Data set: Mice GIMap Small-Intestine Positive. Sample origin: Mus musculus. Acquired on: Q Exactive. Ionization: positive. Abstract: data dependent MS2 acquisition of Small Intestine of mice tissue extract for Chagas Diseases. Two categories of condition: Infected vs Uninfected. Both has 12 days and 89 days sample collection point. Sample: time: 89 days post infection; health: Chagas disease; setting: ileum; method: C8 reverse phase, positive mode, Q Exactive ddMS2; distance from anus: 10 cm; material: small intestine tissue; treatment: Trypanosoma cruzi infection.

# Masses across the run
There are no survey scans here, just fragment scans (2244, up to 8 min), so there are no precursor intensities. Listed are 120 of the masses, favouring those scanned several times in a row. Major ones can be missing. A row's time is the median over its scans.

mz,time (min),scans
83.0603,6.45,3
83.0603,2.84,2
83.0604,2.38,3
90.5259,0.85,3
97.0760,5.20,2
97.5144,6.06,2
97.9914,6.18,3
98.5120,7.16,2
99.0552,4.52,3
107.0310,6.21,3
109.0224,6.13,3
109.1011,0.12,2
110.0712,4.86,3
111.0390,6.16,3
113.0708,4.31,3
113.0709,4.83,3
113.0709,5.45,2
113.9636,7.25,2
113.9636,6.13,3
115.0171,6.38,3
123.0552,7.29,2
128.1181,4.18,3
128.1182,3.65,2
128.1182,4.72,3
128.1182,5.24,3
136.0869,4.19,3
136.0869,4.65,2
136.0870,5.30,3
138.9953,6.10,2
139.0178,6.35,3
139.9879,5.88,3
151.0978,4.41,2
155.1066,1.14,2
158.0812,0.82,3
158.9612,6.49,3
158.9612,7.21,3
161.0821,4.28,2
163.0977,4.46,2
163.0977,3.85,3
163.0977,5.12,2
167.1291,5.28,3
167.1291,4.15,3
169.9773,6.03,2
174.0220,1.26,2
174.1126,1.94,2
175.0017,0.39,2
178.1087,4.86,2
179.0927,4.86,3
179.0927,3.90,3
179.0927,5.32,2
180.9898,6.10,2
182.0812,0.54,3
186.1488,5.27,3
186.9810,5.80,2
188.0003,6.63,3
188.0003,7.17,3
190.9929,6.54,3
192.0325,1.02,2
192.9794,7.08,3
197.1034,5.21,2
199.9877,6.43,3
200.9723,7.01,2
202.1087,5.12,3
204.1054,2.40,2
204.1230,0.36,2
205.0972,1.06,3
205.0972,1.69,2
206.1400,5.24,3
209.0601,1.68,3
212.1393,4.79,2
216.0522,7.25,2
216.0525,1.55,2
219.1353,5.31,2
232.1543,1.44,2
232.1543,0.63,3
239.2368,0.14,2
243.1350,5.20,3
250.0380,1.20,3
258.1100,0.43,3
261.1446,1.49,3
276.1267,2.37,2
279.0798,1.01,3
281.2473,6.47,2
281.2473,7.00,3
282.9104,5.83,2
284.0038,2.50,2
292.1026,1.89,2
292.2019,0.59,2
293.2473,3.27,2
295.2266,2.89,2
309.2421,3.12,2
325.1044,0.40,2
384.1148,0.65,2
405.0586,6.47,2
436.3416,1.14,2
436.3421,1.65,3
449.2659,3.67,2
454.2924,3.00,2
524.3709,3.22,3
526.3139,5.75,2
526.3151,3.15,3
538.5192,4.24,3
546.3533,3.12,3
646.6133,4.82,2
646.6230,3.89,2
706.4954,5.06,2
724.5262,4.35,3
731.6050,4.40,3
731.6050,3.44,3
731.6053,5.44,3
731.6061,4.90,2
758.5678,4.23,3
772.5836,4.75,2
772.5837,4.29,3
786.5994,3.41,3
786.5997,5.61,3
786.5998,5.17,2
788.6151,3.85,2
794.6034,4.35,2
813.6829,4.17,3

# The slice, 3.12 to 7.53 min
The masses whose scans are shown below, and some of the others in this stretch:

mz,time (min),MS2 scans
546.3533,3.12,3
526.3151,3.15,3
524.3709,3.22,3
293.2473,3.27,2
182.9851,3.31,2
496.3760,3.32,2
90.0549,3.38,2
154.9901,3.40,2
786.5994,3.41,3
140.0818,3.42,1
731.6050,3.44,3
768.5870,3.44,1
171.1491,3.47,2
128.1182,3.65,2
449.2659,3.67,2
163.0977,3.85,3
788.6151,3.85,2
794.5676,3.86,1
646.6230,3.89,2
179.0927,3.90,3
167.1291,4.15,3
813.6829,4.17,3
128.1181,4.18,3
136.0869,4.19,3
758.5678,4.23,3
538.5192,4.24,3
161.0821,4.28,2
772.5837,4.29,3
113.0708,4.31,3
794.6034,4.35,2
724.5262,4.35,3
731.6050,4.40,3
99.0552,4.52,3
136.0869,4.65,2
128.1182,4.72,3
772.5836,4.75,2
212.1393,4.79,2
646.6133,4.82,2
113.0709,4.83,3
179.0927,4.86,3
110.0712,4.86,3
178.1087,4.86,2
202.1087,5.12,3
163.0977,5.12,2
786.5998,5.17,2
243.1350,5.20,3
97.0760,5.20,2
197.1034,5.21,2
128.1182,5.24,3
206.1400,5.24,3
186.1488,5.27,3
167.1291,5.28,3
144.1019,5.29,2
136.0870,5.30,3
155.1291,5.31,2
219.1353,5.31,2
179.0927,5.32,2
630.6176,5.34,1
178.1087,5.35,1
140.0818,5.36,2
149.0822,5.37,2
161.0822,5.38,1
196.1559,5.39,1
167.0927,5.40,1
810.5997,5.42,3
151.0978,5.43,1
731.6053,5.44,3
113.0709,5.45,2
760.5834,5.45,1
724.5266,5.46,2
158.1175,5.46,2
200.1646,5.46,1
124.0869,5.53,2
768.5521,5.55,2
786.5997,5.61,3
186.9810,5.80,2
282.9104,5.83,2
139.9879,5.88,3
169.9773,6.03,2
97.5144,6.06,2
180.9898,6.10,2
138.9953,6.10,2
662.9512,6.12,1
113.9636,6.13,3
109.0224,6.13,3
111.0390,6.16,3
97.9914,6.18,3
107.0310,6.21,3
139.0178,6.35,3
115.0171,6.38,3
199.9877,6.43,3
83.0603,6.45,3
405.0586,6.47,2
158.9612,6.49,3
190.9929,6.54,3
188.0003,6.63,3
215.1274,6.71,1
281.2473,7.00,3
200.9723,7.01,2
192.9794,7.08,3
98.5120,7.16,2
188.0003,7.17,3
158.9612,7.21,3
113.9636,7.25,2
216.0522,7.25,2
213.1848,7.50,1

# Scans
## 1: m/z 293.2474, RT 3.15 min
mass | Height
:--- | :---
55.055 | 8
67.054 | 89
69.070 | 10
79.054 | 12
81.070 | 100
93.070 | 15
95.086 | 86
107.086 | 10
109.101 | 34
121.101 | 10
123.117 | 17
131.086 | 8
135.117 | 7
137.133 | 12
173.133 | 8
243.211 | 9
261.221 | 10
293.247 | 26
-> A weak lead: FA 18:3 methyl ester, C19H32O2, [M+H]+. Confidence 0.84.
Peak assignments: 55.055 C4H7+; 67.054 C5H7+; 69.070 C5H9+; 79.054 C6H7+; 81.070 C6H9+; 93.070 C7H9+; 95.086 C7H11+; 107.086 C8H11+; 109.101 C8H13+; 121.101 C9H13+; 123.117 C9H15+; 131.086 C10H11+; 135.117 C10H15+; 137.133 C10H17+; 243.211 C18H27+; 261.221 C18H29O+; 293.247 C19H33O2+ precursor

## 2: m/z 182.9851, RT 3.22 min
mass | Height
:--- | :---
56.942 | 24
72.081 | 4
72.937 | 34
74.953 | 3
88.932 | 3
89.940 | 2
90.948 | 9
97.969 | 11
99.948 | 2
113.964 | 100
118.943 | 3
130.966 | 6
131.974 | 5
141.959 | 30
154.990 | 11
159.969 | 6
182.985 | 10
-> Reads as inorganic or metal-containing ion. Confidence 0.80.

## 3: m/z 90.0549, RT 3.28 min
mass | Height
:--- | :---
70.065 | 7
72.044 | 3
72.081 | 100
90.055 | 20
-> Ion formula C3H8NO2+; adduct and structure open. Much of the strong signal is not assigned to this ion.

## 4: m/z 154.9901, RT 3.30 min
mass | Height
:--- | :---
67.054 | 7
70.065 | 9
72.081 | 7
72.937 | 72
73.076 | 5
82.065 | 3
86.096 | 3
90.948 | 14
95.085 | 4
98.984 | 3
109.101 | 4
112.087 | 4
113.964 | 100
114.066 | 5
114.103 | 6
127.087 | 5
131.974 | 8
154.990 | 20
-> Reads as inorganic or metal-containing ion. Confidence 0.80.

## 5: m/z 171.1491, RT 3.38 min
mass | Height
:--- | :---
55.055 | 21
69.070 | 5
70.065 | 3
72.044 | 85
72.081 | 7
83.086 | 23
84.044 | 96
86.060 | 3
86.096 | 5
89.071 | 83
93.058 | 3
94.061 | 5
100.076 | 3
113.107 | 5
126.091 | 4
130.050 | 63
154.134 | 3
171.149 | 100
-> Ion formula probably C9H19N2O+. Confidence 0.57.
Peak assignments: 55.055 C4H7+; 69.070 C5H9+; 72.044 C3H6NO+; 72.081 C4H10N+; 83.086 C6H11+; 84.044 C4H6NO+; 86.096 C5H12N+; 89.071 C3H9N2O+; 113.107 C6H13N2+; 171.149 C9H19N2O+ precursor

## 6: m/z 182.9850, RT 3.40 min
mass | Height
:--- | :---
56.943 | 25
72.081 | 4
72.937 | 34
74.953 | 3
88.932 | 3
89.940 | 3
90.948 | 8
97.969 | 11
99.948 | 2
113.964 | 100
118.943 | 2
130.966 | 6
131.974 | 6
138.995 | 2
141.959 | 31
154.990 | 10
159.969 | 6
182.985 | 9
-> Reads as inorganic or metal-containing ion. Confidence 0.80.

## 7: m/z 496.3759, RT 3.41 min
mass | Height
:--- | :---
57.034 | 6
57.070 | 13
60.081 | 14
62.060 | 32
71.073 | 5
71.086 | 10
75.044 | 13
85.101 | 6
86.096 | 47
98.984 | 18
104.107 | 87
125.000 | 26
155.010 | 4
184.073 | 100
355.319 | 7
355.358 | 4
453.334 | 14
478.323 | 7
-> A weak lead: LPC O-17:0, C25H54NO6P, [M+H]+. Confidence 0.59.
Peak assignments: 57.034 C3H5O+; 57.070 C4H9+; 60.081 C3H10N+; 62.060 C2H8NO+; 71.086 C5H11+; 75.044 C3H7O2+; 85.101 C6H13+; 86.096 C5H12N+; 98.984 H4O4P+; 104.107 C5H14NO+; 125.000 C2H6O4P+; 184.073 C5H15NO4P+; 355.358 C23H47O2+; 453.334 C23H50O6P+

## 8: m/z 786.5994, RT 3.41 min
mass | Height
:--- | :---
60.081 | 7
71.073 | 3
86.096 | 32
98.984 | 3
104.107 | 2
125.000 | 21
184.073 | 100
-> [M+H]+ of PC 36:2, C44H84NO8P (rule-based lipid annotation).
Peak assignments: 60.081 C3H10N+; 86.096 C5H12N+; 125.000 C2H6O4P+; 184.073 C5H15NO4P+

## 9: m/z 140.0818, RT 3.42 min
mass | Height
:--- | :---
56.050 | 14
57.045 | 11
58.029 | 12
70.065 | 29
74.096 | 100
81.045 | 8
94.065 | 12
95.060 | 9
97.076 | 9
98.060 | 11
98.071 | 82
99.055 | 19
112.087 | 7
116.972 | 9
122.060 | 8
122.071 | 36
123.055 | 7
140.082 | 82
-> Likely formula C6H9N3O ([M+H]+, ion C6H10N3O+). Confidence 0.90. Likely class: Organonitrogen compounds.
Peak assignments: 56.050 C3H6N+; 57.045 C2H5N2+; 58.029 C2H4NO+; 70.065 C4H8N+; 81.045 C4H5N2+; 95.060 C5H7N2+; 97.076 C5H9N2+; 98.060 C5H8NO+; 98.071 C4H8N3+; 99.055 C4H7N2O+; 112.087 C5H10N3+; 122.071 C6H8N3+; 123.055 C6H7N2O+; 140.082 C6H10N3O+ precursor

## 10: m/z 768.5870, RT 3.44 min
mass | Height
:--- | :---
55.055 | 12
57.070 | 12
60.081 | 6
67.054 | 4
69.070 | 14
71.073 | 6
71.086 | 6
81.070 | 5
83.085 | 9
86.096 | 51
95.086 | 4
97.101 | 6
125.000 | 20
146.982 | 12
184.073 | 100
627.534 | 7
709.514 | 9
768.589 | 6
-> Appears at about the same time as scan 8, and together they fit one molecule, C44H84NO8P, as [M+H]+ there and [M+H-H2O]+ here. So this ion is probably C44H83NO7P+.
Peak assignments: 55.055 C4H7+; 57.070 C4H9+; 60.081 C3H10N+; 67.054 C5H7+; 69.070 C5H9+; 71.086 C5H11+; 81.070 C6H9+; 83.085 C6H11+; 86.096 C5H12N+; 95.086 C7H11+; 97.101 C7H13+; 125.000 C2H6O4P+; 184.073 C5H15NO4P+; 627.534 C41H71O4+; 768.589 C44H83NO7P+ precursor

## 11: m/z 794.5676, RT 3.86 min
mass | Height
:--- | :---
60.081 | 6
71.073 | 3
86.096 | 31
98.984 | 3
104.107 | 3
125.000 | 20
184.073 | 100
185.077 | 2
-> Ion formula probably C45H81NO8P+. Confidence 0.62.
Peak assignments: 60.081 C3H10N+; 86.096 C5H12N+; 125.000 C2H6O4P+; 184.073 C5H15NO4P+

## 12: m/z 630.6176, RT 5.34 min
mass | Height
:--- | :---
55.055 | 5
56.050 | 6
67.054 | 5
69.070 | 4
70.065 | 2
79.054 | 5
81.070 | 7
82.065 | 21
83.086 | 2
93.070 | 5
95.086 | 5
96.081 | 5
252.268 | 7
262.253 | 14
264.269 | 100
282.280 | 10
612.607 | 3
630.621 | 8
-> Cer 18:1;O2/24:1, C42H81NO3, [M+H-H2O]+; ceramide by its class-specific fragments.
Peak assignments: 55.055 C4H7+; 56.050 C3H6N+; 67.054 C5H7+; 79.054 C6H7+; 81.070 C6H9+; 82.065 C5H8N+; 93.070 C7H9+; 95.086 C7H11+; 96.081 C6H10N+; 252.268 C17H34N+; 262.253 C18H32N+; 264.269 C18H34N+; 282.280 C18H36NO+; 630.621 C42H80NO2+ precursor

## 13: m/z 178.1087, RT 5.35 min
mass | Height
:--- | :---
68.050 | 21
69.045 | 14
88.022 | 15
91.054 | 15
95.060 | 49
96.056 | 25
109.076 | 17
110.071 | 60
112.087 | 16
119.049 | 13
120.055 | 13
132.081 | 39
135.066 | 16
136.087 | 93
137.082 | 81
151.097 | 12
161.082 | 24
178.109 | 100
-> Ion formula C8H12N5+; adduct and structure open. Confidence 1.00.
Peak assignments: 68.050 C4H6N+; 69.045 C3H5N2+; 95.060 C5H7N2+; 96.056 C4H6N3+; 109.076 C6H9N2+; 110.071 C5H8N3+; 112.087 C5H10N3+; 120.055 C6H6N3+; 135.066 C6H7N4+; 136.087 C7H10N3+; 137.082 C6H9N4+; 151.097 C7H11N4+; 161.082 C8H9N4+; 178.109 C8H12N5+ precursor

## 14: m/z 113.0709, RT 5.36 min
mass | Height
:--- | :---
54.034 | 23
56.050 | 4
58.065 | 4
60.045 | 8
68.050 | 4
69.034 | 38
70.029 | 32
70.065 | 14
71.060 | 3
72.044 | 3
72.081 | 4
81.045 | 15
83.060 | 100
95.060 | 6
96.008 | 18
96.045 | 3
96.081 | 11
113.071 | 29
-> Ion formula C5H9N2O+; adduct and structure open. Confidence 1.00.
Peak assignments: 54.034 C3H4N+; 60.045 C2H6NO+; 68.050 C4H6N+; 69.034 C4H5O+; 70.029 C3H4NO+; 70.065 C4H8N+; 81.045 C4H5N2+; 83.060 C4H7N2+; 95.060 C5H7N2+; 113.071 C5H9N2O+ precursor

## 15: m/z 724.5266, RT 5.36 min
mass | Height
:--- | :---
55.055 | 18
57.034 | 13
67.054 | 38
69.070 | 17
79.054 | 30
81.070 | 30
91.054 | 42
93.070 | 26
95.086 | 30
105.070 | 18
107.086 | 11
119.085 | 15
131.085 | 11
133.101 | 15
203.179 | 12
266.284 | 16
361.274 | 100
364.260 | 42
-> Ion formula C41H75NO7P+; adduct and structure open. Confidence 1.00. Likely class: Glycerophospholipids.
Peak assignments: 55.055 C4H7+; 57.034 C3H5O+; 67.054 C5H7+; 69.070 C5H9+; 79.054 C6H7+; 81.070 C6H9+; 91.054 C7H7+; 93.070 C7H9+; 95.086 C7H11+; 105.070 C8H9+; 107.086 C8H11+; 119.085 C9H11+; 131.085 C10H11+; 133.101 C10H13+; 203.179 C15H23+; 266.284 C18H36N+; 361.274 C23H37O3+; 364.260 C18H39NO4P+

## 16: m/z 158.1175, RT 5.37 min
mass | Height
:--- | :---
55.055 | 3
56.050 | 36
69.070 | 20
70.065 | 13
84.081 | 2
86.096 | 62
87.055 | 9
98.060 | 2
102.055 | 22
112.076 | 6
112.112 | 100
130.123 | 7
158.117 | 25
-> Likely formula C8H15NO2 ([M+H]+, ion C8H16NO2+). Confidence 0.88. Likely class: Carboxylic acids and derivatives.
Peak assignments: 56.050 C3H6N+; 69.070 C5H9+; 70.065 C4H8N+; 86.096 C5H12N+; 102.055 C4H8NO2+; 112.076 C6H10NO+; 112.112 C7H14N+; 130.123 C7H16NO+; 158.117 C8H16NO2+ precursor
Structure candidates for C8H15NO2 [M+H]+, most likely first: 2-(ethenylamino)-4-methylpentanoic acid, C=CNC(CC(C)C)C(=O)O: 0.13; 2-methyl-4-(2-methylpropyl)-1,3-oxazolidin-5-one, CC(C)CC1NC(C)OC1=O: 0.04; something else: 0.83

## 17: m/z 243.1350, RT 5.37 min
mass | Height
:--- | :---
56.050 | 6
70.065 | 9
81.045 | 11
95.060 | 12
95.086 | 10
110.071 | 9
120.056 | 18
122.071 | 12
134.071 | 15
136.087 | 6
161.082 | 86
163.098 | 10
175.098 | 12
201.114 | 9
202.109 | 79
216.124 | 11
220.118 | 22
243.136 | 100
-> Ion formula C12H15N6+; adduct and structure open. This ion alone may not settle the call. Confidence 0.97.
Peak assignments: 56.050 C3H6N+; 70.065 C4H8N+; 81.045 C4H5N2+; 95.060 C5H7N2+; 95.086 C7H11+; 110.071 C5H8N3+; 120.056 C6H6N3+; 122.071 C6H8N3+; 134.071 C7H8N3+; 136.087 C7H10N3+; 161.082 C8H9N4+; 163.098 C8H11N4+; 175.098 C9H11N4+; 201.114 C11H13N4+; 202.109 C10H12N5+; 216.124 C11H14N5+; 243.136 C12H15N6+ precursor

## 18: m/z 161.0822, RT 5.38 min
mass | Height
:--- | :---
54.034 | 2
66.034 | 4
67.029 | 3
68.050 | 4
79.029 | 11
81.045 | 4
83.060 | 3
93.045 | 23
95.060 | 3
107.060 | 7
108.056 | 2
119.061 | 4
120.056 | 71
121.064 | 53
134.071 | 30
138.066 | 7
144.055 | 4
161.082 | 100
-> Ion formula C8H9N4+; adduct and structure open. Confidence 1.00.
Peak assignments: 66.034 C4H4N+; 67.029 C3H3N2+; 68.050 C4H6N+; 79.029 C4H3N2+; 81.045 C4H5N2+; 83.060 C4H7N2+; 93.045 C5H5N2+; 107.060 C6H7N2+; 119.061 C7H7N2+; 120.056 C6H6N3+; 121.064 C6H7N3+•; 134.071 C7H8N3+; 144.055 C8H6N3+; 161.082 C8H9N4+ precursor

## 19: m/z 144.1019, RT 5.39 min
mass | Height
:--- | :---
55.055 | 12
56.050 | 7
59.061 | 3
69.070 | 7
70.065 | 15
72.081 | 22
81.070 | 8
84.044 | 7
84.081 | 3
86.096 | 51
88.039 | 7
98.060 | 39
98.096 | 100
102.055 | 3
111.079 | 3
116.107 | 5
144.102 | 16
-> Ion formula C7H14NO2+; adduct and structure open. Confidence 1.00.
Peak assignments: 55.055 C4H7+; 56.050 C3H6N+; 69.070 C5H9+; 70.065 C4H8N+; 72.081 C4H10N+; 81.070 C6H9+; 84.044 C4H6NO+; 86.096 C5H12N+; 88.039 C3H6NO2+; 98.060 C5H8NO+; 98.096 C6H12N+; 116.107 C6H14NO+; 144.102 C7H14NO2+ precursor

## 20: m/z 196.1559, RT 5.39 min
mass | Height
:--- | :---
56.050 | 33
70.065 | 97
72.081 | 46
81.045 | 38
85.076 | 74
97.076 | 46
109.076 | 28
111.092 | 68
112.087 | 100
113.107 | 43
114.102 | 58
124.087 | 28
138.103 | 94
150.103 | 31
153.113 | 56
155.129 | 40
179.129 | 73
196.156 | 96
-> Ion formula C9H18N5+; adduct and structure open. Confidence 0.98.
Peak assignments: 56.050 C3H6N+; 70.065 C4H8N+; 72.081 C4H10N+; 81.045 C4H5N2+; 85.076 C4H9N2+; 97.076 C5H9N2+; 109.076 C6H9N2+; 111.092 C6H11N2+; 112.087 C5H10N3+; 113.107 C6H13N2+; 114.102 C5H12N3+; 124.087 C6H10N3+; 138.103 C7H12N3+; 150.103 C8H12N3+; 153.113 C7H13N4+; 155.129 C7H15N4+; 179.129 C9H15N4+; 196.156 C9H18N5+ precursor

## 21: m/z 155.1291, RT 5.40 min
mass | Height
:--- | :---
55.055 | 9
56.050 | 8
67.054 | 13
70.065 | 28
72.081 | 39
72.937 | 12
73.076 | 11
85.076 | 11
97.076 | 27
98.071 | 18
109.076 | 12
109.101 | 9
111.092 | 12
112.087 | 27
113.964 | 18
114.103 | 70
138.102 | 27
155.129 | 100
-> Ion formula C7H15N4+; adduct and structure open. Confidence 1.00.
Peak assignments: 55.055 C4H7+; 56.050 C3H6N+; 67.054 C5H7+; 70.065 C4H8N+; 72.081 C4H10N+; 73.076 C3H9N2+; 85.076 C4H9N2+; 97.076 C5H9N2+; 98.071 C4H8N3+; 109.076 C6H9N2+; 111.092 C6H11N2+; 112.087 C5H10N3+; 114.103 C5H12N3+; 138.102 C7H12N3+; 155.129 C7H15N4+ precursor

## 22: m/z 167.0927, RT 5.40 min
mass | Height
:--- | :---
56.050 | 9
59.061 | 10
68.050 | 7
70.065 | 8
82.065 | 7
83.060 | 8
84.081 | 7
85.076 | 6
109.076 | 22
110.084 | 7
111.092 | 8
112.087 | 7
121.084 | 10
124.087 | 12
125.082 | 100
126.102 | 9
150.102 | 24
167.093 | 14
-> Ion formula C7H11N4O+; adduct and structure open. Confidence 0.92. Likely class: Organonitrogen compounds.
Peak assignments: 56.050 C3H6N+; 59.061 C2H7N2+; 68.050 C4H6N+; 70.065 C4H8N+; 82.065 C5H8N+; 83.060 C4H7N2+; 84.081 C5H10N+; 85.076 C4H9N2+; 109.076 C6H9N2+; 111.092 C6H11N2+; 112.087 C5H10N3+; 124.087 C6H10N3+; 125.082 C5H9N4+; 167.093 C7H11N4O+ precursor

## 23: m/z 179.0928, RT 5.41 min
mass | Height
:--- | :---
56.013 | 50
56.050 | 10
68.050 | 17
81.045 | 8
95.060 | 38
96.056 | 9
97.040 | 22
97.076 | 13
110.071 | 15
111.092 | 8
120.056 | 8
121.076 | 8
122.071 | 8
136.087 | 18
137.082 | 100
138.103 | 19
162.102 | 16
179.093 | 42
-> Ion formula C8H11N4O+; adduct and structure open. Confidence 0.97.
Peak assignments: 56.013 C2H2NO+; 56.050 C3H6N+; 68.050 C4H6N+; 81.045 C4H5N2+; 95.060 C5H7N2+; 96.056 C4H6N3+; 97.040 C4H5N2O+; 97.076 C5H9N2+; 110.071 C5H8N3+; 111.092 C6H11N2+; 120.056 C6H6N3+; 121.076 C7H9N2+; 122.071 C6H8N3+; 136.087 C7H10N3+; 137.082 C6H9N4+; 179.093 C8H11N4O+ precursor

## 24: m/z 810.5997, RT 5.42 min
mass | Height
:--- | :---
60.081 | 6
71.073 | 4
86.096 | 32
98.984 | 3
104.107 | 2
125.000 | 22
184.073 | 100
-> Lipid: PC 38:4 (C46H84NO8P, [M+H]+).
Peak assignments: 60.081 C3H10N+; 86.096 C5H12N+; 125.000 C2H6O4P+; 184.073 C5H15NO4P+

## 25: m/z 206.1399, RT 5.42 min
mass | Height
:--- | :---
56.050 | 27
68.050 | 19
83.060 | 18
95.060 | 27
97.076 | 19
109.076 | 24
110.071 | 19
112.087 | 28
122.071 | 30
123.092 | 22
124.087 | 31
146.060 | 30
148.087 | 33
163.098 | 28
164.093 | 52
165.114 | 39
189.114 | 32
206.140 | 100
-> Ion formula probably C10H16N5+. Confidence 0.80.
Peak assignments: 56.050 C3H6N+; 68.050 C4H6N+; 83.060 C4H7N2+; 95.060 C5H7N2+; 97.076 C5H9N2+; 109.076 C6H9N2+; 110.071 C5H8N3+; 112.087 C5H10N3+; 122.071 C6H8N3+; 123.092 C7H11N2+; 124.087 C6H10N3+; 148.087 C8H10N3+; 163.098 C8H11N4+; 164.093 C7H10N5+; 165.114 C8H13N4+; 189.114 C10H13N4+; 206.140 C10H16N5+ precursor

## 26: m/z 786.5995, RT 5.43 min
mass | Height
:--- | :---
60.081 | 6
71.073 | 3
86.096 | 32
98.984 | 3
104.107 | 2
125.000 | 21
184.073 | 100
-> Lipid: PC 36:2 (C44H84NO8P, [M+H]+).
Peak assignments: 60.081 C3H10N+; 86.096 C5H12N+; 125.000 C2H6O4P+; 184.073 C5H15NO4P+

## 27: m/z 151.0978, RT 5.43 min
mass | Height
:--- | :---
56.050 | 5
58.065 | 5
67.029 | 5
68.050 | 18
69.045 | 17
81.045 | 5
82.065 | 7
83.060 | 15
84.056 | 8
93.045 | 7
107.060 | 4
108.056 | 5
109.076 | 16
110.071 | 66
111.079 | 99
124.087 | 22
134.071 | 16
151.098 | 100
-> Ion formula C7H11N4+; adduct and structure open. Confidence 0.99.
Peak assignments: 56.050 C3H6N+; 58.065 C3H8N+; 67.029 C3H3N2+; 68.050 C4H6N+; 69.045 C3H5N2+; 81.045 C4H5N2+; 82.065 C5H8N+; 83.060 C4H7N2+; 84.056 C3H6N3+; 93.045 C5H5N2+; 107.060 C6H7N2+; 108.056 C5H6N3+; 109.076 C6H9N2+; 110.071 C5H8N3+; 124.087 C6H10N3+; 134.071 C7H8N3+; 151.098 C7H11N4+ precursor

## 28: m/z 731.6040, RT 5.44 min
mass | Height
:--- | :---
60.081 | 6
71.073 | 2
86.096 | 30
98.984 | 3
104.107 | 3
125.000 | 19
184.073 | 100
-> Lipid: SM 36:1;O2 (C41H83N2O6P, [M+H]+).
Peak assignments: 60.081 C3H10N+; 86.096 C5H12N+; 125.000 C2H6O4P+; 184.073 C5H15NO4P+

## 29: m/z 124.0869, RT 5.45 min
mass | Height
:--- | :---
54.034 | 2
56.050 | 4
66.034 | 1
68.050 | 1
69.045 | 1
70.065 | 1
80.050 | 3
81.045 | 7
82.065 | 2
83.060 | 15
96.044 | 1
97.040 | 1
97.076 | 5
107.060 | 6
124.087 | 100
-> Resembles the [M+H]+ spectrum of 5-methylcytosine (Cc1cnc(=O)[nH]c1N, m/z 126.0662); the precursor differs by +CH2 -O. (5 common, 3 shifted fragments) Likely C6H9N3, observed as [M+H]+. Treat the relationship as a lead only.
Peak assignments: 54.034 C3H4N+; 56.050 C3H6N+; 66.034 C4H4N+; 69.045 C3H5N2+; 80.050 C5H6N+; 81.045 C4H5N2+; 83.060 C4H7N2+; 107.060 C6H7N2+; 124.087 C6H10N3+ precursor

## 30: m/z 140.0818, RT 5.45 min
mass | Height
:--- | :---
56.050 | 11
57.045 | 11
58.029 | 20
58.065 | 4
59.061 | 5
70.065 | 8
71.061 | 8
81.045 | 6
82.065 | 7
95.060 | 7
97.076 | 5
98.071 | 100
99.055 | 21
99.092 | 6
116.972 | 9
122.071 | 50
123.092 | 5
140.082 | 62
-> Likely formula C6H9N3O ([M+H]+, ion C6H10N3O+). Confidence 0.85.
Peak assignments: 56.050 C3H6N+; 57.045 C2H5N2+; 58.029 C2H4NO+; 58.065 C3H8N+; 59.061 C2H7N2+; 70.065 C4H8N+; 71.061 C3H7N2+; 81.045 C4H5N2+; 82.065 C5H8N+; 95.060 C5H7N2+; 97.076 C5H9N2+; 98.071 C4H8N3+; 99.055 C4H7N2O+; 122.071 C6H8N3+; 140.082 C6H10N3O+ precursor

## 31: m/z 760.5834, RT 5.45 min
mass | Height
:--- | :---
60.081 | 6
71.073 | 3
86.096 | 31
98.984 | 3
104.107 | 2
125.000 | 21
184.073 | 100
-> Lipid: PC 34:1 (C42H82NO8P, [M+H]+).
Peak assignments: 60.081 C3H10N+; 86.096 C5H12N+; 125.000 C2H6O4P+; 184.073 C5H15NO4P+

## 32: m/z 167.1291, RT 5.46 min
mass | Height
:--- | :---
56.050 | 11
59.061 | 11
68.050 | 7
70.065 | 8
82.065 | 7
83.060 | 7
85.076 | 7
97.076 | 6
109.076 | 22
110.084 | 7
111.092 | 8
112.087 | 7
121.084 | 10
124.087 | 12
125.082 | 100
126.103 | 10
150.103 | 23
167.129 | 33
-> Ion formula C8H15N4+; adduct and structure open. Confidence 1.00.
Peak assignments: 56.050 C3H6N+; 59.061 C2H7N2+; 68.050 C4H6N+; 70.065 C4H8N+; 82.065 C5H8N+; 83.060 C4H7N2+; 85.076 C4H9N2+; 97.076 C5H9N2+; 109.076 C6H9N2+; 111.092 C6H11N2+; 112.087 C5H10N3+; 124.087 C6H10N3+; 125.082 C5H9N4+; 126.103 C6H12N3+; 150.103 C8H12N3+; 167.129 C8H15N4+ precursor

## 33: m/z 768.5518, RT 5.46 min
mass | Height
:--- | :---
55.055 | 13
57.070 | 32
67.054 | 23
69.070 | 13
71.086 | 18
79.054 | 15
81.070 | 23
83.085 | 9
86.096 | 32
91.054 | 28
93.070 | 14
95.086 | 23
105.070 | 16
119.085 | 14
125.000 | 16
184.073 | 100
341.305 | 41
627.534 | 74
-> Ion formula C43H79NO8P+; adduct and structure open. Confidence 0.99. Likely class: Glycerophospholipids.
Peak assignments: 55.055 C4H7+; 57.070 C4H9+; 67.054 C5H7+; 69.070 C5H9+; 71.086 C5H11+; 79.054 C6H7+; 81.070 C6H9+; 83.085 C6H11+; 86.096 C5H12N+; 91.054 C7H7+; 93.070 C7H9+; 95.086 C7H11+; 105.070 C8H9+; 119.085 C9H11+; 125.000 C2H6O4P+; 184.073 C5H15NO4P+; 341.305 C21H41O3+; 627.534 C41H71O4+

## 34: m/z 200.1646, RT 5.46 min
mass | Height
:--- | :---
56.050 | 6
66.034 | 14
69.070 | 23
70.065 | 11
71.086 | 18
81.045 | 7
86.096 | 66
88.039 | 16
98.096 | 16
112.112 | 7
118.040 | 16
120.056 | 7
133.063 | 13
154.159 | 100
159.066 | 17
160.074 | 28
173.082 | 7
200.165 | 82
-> Ion formula C11H22NO2+; adduct and structure open. Confidence 0.99. Likely class: Carboxylic acids and derivatives.
Peak assignments: 56.050 C3H6N+; 66.034 C4H4N+; 69.070 C5H9+; 70.065 C4H8N+; 71.086 C5H11+; 86.096 C5H12N+; 88.039 C3H6NO2+; 98.096 C6H12N+; 112.112 C7H14N+; 154.159 C10H20N+; 200.165 C11H22NO2+ precursor

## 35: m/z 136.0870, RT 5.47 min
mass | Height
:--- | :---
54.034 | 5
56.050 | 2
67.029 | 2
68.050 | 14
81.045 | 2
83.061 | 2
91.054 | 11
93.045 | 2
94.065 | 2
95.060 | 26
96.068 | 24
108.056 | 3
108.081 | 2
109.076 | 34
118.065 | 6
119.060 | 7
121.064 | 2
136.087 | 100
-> Ion formula C7H10N3+; adduct and structure open. Confidence 1.00.
Peak assignments: 54.034 C3H4N+; 56.050 C3H6N+; 67.029 C3H3N2+; 68.050 C4H6N+; 81.045 C4H5N2+; 83.061 C4H7N2+; 93.045 C5H5N2+; 94.065 C6H8N+; 95.060 C5H7N2+; 108.056 C5H6N3+; 109.076 C6H9N2+; 119.060 C7H7N2+; 136.087 C7H10N3+ precursor

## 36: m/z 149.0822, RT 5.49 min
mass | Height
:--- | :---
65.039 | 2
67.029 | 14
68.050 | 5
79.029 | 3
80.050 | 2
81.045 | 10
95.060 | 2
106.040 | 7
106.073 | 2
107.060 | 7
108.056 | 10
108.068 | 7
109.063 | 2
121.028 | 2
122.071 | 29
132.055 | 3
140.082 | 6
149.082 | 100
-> Ion formula C7H9N4+; adduct and structure open. Confidence 1.00.
Peak assignments: 65.039 C5H5+; 67.029 C3H3N2+; 68.050 C4H6N+; 79.029 C4H3N2+; 80.050 C5H6N+; 81.045 C4H5N2+; 95.060 C5H7N2+; 106.040 C5H4N3+; 107.060 C6H7N2+; 108.056 C5H6N3+; 108.068 C6H8N2+•; 122.071 C6H8N3+; 132.055 C7H6N3+; 149.082 C7H9N4+ precursor

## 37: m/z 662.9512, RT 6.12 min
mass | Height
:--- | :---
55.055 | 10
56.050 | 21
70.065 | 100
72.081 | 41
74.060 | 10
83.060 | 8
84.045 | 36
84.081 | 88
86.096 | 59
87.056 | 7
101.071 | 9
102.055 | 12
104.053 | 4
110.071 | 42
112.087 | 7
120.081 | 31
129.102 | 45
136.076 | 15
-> Small ions: 136.076 C8H10NO+, 129.102 C6H13N2O+, 120.081 C8H10N+, 112.087 C5H10N3+, 110.071 C5H8N3+, 102.055 C4H8NO2+, 101.071 C4H9N2O+, 87.056 C3H7N2O+, 86.096 C5H12N+, 84.081 C5H10N+, 84.045 C4H6NO+, 83.060 C4H7N2+, 74.060 C3H8NO+, 72.081 C4H10N+, 70.065 C4H8N+, 56.050 C3H6N+, 55.055 C4H7+. No formula scored well. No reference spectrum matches.

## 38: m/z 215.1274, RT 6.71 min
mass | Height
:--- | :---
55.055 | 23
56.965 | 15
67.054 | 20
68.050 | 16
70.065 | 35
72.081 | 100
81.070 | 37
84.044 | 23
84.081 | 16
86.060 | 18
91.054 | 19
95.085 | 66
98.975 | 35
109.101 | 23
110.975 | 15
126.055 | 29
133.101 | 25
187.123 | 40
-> Small ions: 109.101 C8H13+, 95.085 C7H11+, 84.081 C5H10N+, 81.070 C6H9+, 72.081 C4H10N+, 70.065 C4H8N+, 68.050 C4H6N+, 67.054 C5H7+, 55.055 C4H7+. No formula scored well. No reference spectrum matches.

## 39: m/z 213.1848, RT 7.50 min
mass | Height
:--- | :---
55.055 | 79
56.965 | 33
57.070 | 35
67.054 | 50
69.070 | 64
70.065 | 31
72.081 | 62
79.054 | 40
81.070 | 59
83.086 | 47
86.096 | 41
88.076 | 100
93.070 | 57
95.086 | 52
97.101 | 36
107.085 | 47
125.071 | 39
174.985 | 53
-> Small ions: 97.101 C7H13+, 95.086 C7H11+, 83.086 C6H11+, 81.070 C6H9+, 69.070 C5H9+, 67.054 C5H7+, 57.070 C4H9+, 55.055 C4H7+. No formula scored well. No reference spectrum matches.

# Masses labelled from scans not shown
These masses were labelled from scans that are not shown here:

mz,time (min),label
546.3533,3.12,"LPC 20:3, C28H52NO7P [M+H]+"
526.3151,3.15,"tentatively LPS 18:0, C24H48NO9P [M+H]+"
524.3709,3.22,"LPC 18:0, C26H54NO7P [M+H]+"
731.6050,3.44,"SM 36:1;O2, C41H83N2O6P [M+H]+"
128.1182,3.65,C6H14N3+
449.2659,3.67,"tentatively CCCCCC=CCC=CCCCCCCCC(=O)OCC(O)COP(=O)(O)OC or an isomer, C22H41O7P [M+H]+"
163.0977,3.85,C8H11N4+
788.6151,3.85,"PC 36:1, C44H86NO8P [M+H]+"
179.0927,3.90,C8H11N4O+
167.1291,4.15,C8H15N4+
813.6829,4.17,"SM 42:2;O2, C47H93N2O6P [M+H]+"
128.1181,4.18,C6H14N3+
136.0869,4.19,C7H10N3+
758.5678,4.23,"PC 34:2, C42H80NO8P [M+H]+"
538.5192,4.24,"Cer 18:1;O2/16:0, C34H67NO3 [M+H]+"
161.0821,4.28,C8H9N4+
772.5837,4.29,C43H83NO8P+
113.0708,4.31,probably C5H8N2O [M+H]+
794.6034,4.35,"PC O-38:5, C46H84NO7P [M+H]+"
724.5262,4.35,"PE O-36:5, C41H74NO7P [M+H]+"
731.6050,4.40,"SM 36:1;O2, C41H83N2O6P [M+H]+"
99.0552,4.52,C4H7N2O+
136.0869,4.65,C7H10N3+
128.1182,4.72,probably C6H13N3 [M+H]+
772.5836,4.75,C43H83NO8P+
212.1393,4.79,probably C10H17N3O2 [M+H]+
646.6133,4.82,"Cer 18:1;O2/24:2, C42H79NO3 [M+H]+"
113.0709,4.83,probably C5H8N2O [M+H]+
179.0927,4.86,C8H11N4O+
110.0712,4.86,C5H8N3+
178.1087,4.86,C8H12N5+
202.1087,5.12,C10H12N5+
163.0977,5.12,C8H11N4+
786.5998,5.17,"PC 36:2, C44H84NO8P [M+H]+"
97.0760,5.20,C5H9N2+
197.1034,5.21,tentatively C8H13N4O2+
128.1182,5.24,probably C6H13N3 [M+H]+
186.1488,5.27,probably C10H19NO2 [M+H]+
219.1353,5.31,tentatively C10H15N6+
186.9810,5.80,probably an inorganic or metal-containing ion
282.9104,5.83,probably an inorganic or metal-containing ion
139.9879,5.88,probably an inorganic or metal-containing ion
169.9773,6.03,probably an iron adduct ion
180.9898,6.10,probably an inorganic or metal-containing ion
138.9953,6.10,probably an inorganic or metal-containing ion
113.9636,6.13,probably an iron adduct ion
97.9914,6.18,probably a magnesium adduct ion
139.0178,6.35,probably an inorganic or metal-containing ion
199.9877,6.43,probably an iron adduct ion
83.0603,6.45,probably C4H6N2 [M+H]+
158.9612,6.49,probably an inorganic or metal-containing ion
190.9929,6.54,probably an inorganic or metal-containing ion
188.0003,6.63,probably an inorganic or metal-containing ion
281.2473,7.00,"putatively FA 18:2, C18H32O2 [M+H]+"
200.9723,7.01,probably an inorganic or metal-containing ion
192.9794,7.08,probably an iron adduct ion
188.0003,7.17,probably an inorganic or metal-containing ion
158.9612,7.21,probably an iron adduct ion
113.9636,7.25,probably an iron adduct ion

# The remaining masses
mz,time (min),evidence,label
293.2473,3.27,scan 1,"tentatively FA 18:3 methyl ester, C19H32O2 [M+H]+"
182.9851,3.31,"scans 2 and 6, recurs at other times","probably an inorganic or metal-containing ion (perhaps background, or a peak's tail)"
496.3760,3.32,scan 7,"tentatively LPC O-17:0, C25H54NO6P [M+H]+"
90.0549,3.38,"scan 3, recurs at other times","probably C3H8NO2+ (the spectrum may be mixed) (perhaps background, or a peak's tail)"
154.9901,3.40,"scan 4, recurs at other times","probably an inorganic or metal-containing ion (perhaps background, or a peak's tail)"
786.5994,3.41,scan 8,"PC 36:2, C44H84NO8P [M+H]+"
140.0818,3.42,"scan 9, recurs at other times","probably C6H9N3O [M+H]+ (perhaps background, or a peak's tail)"
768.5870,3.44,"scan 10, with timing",probably [M+H-H2O]+ of the molecule that gives 786.5994 (PC 36:2)
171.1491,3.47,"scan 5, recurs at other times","tentatively C9H19N2O+ (perhaps background, or a peak's tail)"
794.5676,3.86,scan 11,tentatively C45H81NO8P+
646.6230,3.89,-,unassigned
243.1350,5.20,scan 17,probably C12H15N6+
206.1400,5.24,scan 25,tentatively C10H16N5+
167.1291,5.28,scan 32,C8H15N4+
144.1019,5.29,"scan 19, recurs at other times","C7H14NO2+ (perhaps background, or a peak's tail)"
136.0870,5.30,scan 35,C7H10N3+
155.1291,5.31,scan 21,C7H15N4+
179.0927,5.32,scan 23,C8H11N4O+
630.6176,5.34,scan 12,"Cer 18:1;O2/24:1, C42H81NO3 [M+H-H2O]+"
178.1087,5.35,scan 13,C8H12N5+
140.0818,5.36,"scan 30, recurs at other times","probably C6H9N3O [M+H]+ (perhaps background, or a peak's tail)"
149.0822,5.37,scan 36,C7H9N4+
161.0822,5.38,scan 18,C8H9N4+
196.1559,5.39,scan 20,C9H18N5+
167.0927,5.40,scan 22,C7H11N4O+
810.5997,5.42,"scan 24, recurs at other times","PC 38:4, C46H84NO8P [M+H]+ (perhaps background, or a peak's tail)"
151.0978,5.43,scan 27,C7H11N4+
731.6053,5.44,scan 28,"SM 36:1;O2, C41H83N2O6P [M+H]+"
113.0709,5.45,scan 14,C5H9N2O+
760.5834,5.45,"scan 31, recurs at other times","PC 34:1, C42H82NO8P [M+H]+ (perhaps background, or a peak's tail)"
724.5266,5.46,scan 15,C41H75NO7P+
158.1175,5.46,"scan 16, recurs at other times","probably C8H15NO2 [M+H]+ (perhaps background, or a peak's tail)"
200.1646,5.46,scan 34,C11H22NO2+
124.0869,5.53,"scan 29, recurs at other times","probably C6H9N3 [M+H]+ (perhaps background, or a peak's tail)"
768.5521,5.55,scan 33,C43H79NO8P+
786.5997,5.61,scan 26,"PC 36:2, C44H84NO8P [M+H]+"
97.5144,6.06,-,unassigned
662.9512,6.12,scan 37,unassigned
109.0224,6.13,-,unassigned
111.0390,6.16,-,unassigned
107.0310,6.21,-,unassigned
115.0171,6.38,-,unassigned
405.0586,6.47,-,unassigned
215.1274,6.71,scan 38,unassigned
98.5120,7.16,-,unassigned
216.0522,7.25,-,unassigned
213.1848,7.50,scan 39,unassigned

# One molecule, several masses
- At 3.41 min, 2 masses probably come from one molecule, PC 36:2 (C44H84NO8P): 786.5994 [M+H]+ and 768.5870 [M+H-H2O]+.